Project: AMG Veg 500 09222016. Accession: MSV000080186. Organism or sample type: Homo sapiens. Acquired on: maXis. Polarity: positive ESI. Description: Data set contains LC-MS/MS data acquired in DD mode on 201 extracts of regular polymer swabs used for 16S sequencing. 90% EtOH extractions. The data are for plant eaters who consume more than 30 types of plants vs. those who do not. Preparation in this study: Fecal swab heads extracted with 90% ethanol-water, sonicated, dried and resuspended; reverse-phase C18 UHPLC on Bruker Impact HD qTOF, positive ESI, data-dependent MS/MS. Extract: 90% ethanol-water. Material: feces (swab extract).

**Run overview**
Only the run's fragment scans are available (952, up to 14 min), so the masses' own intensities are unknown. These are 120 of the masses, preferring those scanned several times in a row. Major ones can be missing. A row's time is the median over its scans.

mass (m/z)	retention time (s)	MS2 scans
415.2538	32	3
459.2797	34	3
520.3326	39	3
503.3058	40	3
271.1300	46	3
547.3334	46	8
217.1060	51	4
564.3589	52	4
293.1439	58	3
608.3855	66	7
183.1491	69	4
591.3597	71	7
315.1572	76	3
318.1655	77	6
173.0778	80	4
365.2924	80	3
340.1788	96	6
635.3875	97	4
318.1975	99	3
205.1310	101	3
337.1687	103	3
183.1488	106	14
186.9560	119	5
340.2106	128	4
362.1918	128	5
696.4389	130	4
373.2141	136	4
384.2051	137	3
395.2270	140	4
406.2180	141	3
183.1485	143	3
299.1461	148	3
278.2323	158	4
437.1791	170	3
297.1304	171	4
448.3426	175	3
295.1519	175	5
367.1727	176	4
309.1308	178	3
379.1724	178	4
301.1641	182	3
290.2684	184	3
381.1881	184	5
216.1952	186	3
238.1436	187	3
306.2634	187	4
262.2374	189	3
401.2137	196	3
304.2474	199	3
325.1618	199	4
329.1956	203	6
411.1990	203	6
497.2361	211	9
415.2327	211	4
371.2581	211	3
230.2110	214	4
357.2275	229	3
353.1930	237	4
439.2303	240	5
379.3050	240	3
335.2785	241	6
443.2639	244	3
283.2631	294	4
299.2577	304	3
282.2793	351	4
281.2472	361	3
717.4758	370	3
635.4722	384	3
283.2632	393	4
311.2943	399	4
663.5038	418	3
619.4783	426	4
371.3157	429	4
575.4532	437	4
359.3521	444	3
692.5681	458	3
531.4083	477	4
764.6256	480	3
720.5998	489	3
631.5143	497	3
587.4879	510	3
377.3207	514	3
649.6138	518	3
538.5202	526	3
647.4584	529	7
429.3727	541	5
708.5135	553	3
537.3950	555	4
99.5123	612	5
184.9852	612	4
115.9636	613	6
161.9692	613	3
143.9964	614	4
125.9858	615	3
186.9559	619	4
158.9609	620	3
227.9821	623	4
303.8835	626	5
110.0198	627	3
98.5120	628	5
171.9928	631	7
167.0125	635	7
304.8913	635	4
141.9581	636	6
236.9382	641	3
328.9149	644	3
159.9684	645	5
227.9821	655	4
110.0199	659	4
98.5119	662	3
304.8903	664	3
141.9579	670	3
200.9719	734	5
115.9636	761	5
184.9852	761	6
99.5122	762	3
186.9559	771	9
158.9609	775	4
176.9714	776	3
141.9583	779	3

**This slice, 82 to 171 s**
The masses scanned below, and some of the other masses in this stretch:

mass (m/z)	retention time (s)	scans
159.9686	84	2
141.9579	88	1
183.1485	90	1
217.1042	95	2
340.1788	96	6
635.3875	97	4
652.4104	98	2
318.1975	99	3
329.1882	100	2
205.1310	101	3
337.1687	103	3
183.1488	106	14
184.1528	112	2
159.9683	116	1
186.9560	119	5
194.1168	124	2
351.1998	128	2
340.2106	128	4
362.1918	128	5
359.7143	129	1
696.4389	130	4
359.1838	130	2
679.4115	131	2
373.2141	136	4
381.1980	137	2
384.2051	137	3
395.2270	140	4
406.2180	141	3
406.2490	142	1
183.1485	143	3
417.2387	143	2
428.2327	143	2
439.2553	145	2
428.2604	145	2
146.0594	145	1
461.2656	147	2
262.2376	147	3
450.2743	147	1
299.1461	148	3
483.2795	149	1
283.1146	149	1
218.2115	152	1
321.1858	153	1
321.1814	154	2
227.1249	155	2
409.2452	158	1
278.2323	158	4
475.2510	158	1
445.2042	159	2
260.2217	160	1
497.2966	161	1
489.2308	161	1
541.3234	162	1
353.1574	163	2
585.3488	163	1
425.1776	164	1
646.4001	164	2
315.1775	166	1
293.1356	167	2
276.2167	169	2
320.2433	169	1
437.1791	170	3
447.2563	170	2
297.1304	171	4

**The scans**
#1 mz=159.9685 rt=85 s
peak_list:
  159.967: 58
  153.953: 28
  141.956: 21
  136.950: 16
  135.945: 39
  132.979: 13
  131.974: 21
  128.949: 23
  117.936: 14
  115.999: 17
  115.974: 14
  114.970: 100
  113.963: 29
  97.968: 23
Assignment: Likely inorganic or metal-containing ion.

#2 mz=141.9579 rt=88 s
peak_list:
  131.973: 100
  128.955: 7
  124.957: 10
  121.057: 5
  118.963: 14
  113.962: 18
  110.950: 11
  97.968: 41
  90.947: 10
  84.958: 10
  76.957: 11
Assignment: Likely inorganic or metal-containing ion.

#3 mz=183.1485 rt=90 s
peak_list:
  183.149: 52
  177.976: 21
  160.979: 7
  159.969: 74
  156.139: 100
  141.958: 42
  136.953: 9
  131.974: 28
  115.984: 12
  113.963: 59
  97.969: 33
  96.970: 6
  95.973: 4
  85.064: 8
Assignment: Ion C10H19N2O+, likely [M+H]+ of C10H18N2O; structure open. Some main peaks are unassigned, so the spectrum may be mixed.

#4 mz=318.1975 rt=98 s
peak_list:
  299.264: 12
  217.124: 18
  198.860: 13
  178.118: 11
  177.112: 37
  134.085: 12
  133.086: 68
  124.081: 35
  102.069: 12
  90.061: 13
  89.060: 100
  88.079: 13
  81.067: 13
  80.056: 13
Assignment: By mass alone: 89.060 C4H9O2+. Formula: undetermined. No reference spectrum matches.

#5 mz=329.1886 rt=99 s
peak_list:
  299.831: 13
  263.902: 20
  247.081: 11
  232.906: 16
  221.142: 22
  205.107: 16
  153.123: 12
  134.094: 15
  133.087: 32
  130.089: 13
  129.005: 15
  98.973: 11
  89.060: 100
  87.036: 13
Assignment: By mass alone: 89.060 C4H9O2+. Formula: undetermined. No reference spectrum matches.

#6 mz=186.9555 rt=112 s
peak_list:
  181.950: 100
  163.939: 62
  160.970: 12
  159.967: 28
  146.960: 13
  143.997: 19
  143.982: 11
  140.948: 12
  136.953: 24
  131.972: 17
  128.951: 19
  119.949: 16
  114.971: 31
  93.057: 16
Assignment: Likely inorganic or metal-containing ion.

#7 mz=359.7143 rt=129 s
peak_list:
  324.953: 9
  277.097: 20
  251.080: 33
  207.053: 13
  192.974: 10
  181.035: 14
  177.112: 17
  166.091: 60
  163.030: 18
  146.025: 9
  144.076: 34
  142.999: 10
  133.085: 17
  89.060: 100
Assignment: By mass alone: 144.076 C5H10N3O2+, 89.060 C4H9O2+. Formula: undetermined. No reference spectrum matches.

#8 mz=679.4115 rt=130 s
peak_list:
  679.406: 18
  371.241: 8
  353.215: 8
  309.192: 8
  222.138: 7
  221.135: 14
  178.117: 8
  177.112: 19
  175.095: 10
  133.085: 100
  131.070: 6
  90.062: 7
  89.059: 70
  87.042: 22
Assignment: Ion formula C30H63O16+; adduct and structure open. Likely class: Organooxygen compounds.
Peak formulas, by exact mass:
- 679.406 C30H63O16+ precursor
- 371.241 C20H35O6+
- 353.215 C16H33O8+
- 309.192 C14H29O7+
- 177.112 C8H17O4+
- 175.095 C8H15O4+
- 133.085 C6H13O3+
- 131.070 C6H11O3+
- 89.059 C4H9O2+

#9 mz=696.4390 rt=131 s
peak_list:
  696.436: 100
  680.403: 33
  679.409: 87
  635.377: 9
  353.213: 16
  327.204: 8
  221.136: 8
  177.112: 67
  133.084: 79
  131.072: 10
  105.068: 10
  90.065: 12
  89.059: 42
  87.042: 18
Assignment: Ion formula C30H66NO16+; adduct and structure open. Likely class: Organooxygen compounds.
Peak formulas, by exact mass:
- 696.436 C30H66NO16+ precursor
- 680.403 C29H62NO16+ loss of CH4
- 679.409 C30H63O16+ loss of NH3
- 353.213 C26H27N+•
- 177.112 C8H17O4+
- 89.059 C4H9O2+

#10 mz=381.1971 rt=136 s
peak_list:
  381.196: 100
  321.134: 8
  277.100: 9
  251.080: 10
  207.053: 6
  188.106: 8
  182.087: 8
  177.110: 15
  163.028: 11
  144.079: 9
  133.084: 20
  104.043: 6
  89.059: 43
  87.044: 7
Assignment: By mass alone: 89.059 C4H9O2+, 87.044 C4H7O2+. Formula: undetermined. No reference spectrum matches.

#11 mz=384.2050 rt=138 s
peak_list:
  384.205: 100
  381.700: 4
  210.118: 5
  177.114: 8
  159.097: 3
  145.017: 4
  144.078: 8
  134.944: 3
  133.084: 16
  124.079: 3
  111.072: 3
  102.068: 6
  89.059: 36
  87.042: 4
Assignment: By mass alone: 89.059 C4H9O2+. Formula: undetermined. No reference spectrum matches.

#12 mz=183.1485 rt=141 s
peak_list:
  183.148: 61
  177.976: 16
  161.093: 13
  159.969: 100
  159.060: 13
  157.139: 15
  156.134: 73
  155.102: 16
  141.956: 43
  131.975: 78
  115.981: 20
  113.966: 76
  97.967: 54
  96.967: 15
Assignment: Likely inorganic or metal-containing ion. This scan alone may not settle the call.

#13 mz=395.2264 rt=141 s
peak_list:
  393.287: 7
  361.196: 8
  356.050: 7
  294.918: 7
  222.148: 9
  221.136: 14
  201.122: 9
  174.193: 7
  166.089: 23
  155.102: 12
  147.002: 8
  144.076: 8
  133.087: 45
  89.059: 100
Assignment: Ion formula probably C18H35O9+. This scan alone may not settle the call.
Peak formulas, by exact mass:
- 89.059 C4H9O2+

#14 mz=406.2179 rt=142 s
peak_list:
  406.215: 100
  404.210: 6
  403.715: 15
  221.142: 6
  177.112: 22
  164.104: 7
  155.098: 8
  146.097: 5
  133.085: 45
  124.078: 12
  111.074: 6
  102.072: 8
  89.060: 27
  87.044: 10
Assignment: By mass alone: 89.060 C4H9O2+, 87.044 C4H7O2+. Formula: undetermined. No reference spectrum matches.

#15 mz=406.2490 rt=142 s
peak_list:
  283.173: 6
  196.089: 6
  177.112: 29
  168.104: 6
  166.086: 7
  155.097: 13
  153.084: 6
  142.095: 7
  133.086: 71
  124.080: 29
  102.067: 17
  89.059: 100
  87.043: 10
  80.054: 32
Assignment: By mass alone: 133.086 C6H13O3+, 89.059 C4H9O2+, 87.043 C4H7O2+. Formula: undetermined. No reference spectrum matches.

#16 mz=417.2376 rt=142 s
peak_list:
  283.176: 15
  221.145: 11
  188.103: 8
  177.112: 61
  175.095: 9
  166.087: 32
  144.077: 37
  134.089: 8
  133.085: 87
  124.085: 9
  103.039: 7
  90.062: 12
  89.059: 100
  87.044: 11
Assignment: By mass alone: 103.039 C4H7O3+, 89.059 C4H9O2+, 87.044 C4H7O2+. Formula: undetermined. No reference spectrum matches.

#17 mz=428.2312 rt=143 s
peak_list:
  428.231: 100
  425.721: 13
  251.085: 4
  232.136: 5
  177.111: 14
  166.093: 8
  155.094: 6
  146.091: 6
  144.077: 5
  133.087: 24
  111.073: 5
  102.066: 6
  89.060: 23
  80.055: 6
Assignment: By mass alone: 146.091 C5H12N3O2+, 89.060 C4H9O2+. Formula: undetermined. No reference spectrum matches.

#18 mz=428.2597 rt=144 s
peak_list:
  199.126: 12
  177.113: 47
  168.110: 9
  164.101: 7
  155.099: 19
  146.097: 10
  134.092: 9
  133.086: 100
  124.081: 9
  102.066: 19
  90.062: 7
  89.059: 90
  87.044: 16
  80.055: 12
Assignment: By mass alone: 146.097 C10H12N+, 133.086 C6H13O3+, 89.059 C4H9O2+, 87.044 C4H7O2+. Formula: undetermined. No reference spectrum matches.

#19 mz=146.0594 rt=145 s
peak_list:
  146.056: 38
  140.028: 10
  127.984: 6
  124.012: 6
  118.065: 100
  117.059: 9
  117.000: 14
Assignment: Ion formula probably C9H8NO+.
Peak formulas, by exact mass:
- 118.065 C8H8N+ loss of CO

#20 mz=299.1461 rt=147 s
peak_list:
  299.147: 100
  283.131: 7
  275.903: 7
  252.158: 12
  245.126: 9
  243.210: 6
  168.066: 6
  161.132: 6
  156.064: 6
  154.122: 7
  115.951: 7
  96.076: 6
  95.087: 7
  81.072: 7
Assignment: Ion formula probably C13H24NaO6+. The call may need more than this one scan.

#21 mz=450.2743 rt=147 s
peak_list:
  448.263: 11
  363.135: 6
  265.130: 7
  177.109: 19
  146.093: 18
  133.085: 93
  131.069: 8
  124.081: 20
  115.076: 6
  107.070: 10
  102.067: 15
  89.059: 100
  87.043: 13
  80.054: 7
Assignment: By mass alone: 115.076 C6H11O2+, 107.070 C4H11O3+, 89.059 C4H9O2+. Formula: undetermined. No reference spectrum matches.

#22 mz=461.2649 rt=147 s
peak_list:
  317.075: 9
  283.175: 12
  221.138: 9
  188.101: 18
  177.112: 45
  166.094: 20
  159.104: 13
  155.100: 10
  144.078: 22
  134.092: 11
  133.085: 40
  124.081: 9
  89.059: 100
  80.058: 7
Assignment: By mass alone: 89.059 C4H9O2+. Formula: undetermined. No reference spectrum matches.

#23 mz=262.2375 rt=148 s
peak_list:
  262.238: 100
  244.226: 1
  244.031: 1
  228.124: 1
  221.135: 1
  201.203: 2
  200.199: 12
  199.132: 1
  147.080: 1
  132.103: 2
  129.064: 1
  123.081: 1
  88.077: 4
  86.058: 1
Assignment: Ion formula probably C14H32NO3+.

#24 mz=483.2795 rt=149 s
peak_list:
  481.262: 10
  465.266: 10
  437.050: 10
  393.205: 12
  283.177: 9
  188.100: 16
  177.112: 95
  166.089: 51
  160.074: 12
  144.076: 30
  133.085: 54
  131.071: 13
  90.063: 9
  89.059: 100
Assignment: By mass alone: 144.076 C5H10N3O2+, 89.059 C4H9O2+. Formula: undetermined. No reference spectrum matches.

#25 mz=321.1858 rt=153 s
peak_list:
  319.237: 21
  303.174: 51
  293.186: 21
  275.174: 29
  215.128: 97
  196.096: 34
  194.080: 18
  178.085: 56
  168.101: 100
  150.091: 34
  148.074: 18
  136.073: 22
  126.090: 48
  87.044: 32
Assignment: Mass differences fit H2O to 303.174. By mass alone: 87.044 C4H7O2+. Formula: undetermined. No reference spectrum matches.

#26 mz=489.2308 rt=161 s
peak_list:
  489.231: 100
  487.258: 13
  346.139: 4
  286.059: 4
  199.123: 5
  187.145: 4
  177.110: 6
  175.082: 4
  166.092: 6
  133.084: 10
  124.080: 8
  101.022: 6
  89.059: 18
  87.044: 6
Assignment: By mass alone: 89.059 C4H9O2+, 87.044 C4H7O2+. Formula: undetermined. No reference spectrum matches.

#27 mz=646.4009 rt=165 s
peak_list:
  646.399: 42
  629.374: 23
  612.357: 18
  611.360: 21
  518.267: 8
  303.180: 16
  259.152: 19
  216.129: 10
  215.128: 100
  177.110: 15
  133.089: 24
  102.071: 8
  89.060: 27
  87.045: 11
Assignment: Ion formula C29H60NO14+; adduct and structure open.
Peak formulas, by exact mass:
- 646.399 C29H60NO14+ precursor
- 629.374 C29H57O14+ loss of NH3
- 612.357 C28H54NO13+
- 611.360 C29H55O13+ loss of H2O + NH3
- 303.180 C15H27O6+
- 259.152 C13H23O5+
- 215.128 C11H19O4+
- 89.060 C4H9O2+
- 87.045 C4H7O2+

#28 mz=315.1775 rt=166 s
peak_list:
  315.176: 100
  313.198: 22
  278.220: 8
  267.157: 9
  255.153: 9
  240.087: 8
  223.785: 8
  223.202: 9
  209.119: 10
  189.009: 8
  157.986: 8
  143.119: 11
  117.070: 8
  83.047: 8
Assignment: By mass alone: 117.070 C9H9+. Formula: undetermined. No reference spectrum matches.

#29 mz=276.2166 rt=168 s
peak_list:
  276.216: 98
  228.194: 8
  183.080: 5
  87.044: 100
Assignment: By mass alone: 87.044 C4H7O2+. Candidate ion formulas, none certain: C14H30NO4+ 0.10. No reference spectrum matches.

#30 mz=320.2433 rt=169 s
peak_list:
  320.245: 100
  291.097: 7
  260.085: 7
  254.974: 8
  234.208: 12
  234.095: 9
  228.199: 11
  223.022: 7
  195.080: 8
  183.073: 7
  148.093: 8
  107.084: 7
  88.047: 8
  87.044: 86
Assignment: By mass alone: 87.044 C4H7O2+. Formula: undetermined. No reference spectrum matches.

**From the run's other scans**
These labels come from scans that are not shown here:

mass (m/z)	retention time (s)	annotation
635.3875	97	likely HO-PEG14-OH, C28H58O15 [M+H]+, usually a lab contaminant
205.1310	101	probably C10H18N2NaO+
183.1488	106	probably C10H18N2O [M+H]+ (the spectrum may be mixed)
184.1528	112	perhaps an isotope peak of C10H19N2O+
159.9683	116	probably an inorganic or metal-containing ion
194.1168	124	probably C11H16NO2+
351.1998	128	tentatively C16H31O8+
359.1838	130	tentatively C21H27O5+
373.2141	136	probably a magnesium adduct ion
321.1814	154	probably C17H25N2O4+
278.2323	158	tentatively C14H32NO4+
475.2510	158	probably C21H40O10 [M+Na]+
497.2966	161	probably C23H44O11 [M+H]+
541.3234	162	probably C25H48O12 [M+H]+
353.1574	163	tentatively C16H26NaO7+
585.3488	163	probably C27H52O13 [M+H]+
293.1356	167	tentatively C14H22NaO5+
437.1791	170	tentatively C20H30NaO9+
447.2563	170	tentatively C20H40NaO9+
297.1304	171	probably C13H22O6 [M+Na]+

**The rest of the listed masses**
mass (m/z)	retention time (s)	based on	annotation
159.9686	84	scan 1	probably an inorganic or metal-containing ion
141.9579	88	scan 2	probably an inorganic or metal-containing ion
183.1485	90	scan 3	probably C10H18N2O [M+H]+ (the spectrum may be mixed)
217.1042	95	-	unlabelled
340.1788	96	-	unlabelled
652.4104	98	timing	probably [M+NH4]+ of the molecule that gives 635.3875 (likely HO-PEG14-OH), usually a lab contaminant
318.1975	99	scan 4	unlabelled
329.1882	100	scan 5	unlabelled
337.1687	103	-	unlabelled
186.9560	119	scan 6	probably an inorganic or metal-containing ion
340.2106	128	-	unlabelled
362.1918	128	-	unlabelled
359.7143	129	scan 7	unlabelled
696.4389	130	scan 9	C30H66NO16+
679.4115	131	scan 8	C30H63O16+
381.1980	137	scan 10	unlabelled
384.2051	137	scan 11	unlabelled
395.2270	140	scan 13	tentatively C18H35O9+
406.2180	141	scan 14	unlabelled
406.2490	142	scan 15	unlabelled
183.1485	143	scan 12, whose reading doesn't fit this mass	unlabelled
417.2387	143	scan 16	unlabelled
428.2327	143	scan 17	unlabelled
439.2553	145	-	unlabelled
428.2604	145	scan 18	unlabelled
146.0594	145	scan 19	tentatively C9H8NO+
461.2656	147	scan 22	unlabelled
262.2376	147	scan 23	tentatively C14H32NO3+
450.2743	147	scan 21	unlabelled
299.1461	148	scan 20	tentatively C13H24NaO6+
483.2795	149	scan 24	unlabelled
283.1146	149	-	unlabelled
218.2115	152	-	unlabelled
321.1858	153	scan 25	unlabelled
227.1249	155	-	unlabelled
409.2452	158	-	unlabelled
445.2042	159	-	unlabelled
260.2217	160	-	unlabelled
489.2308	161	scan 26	unlabelled
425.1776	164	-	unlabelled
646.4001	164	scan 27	C29H60NO14+
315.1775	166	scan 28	unlabelled
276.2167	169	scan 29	unlabelled
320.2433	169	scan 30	unlabelled

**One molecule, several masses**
- At 97 s, 2 masses probably come from one molecule, likely HO-PEG14-OH (C28H58O15), usually a lab contaminant: 635.3875 [M+H]+ and 652.4104 [M+NH4]+.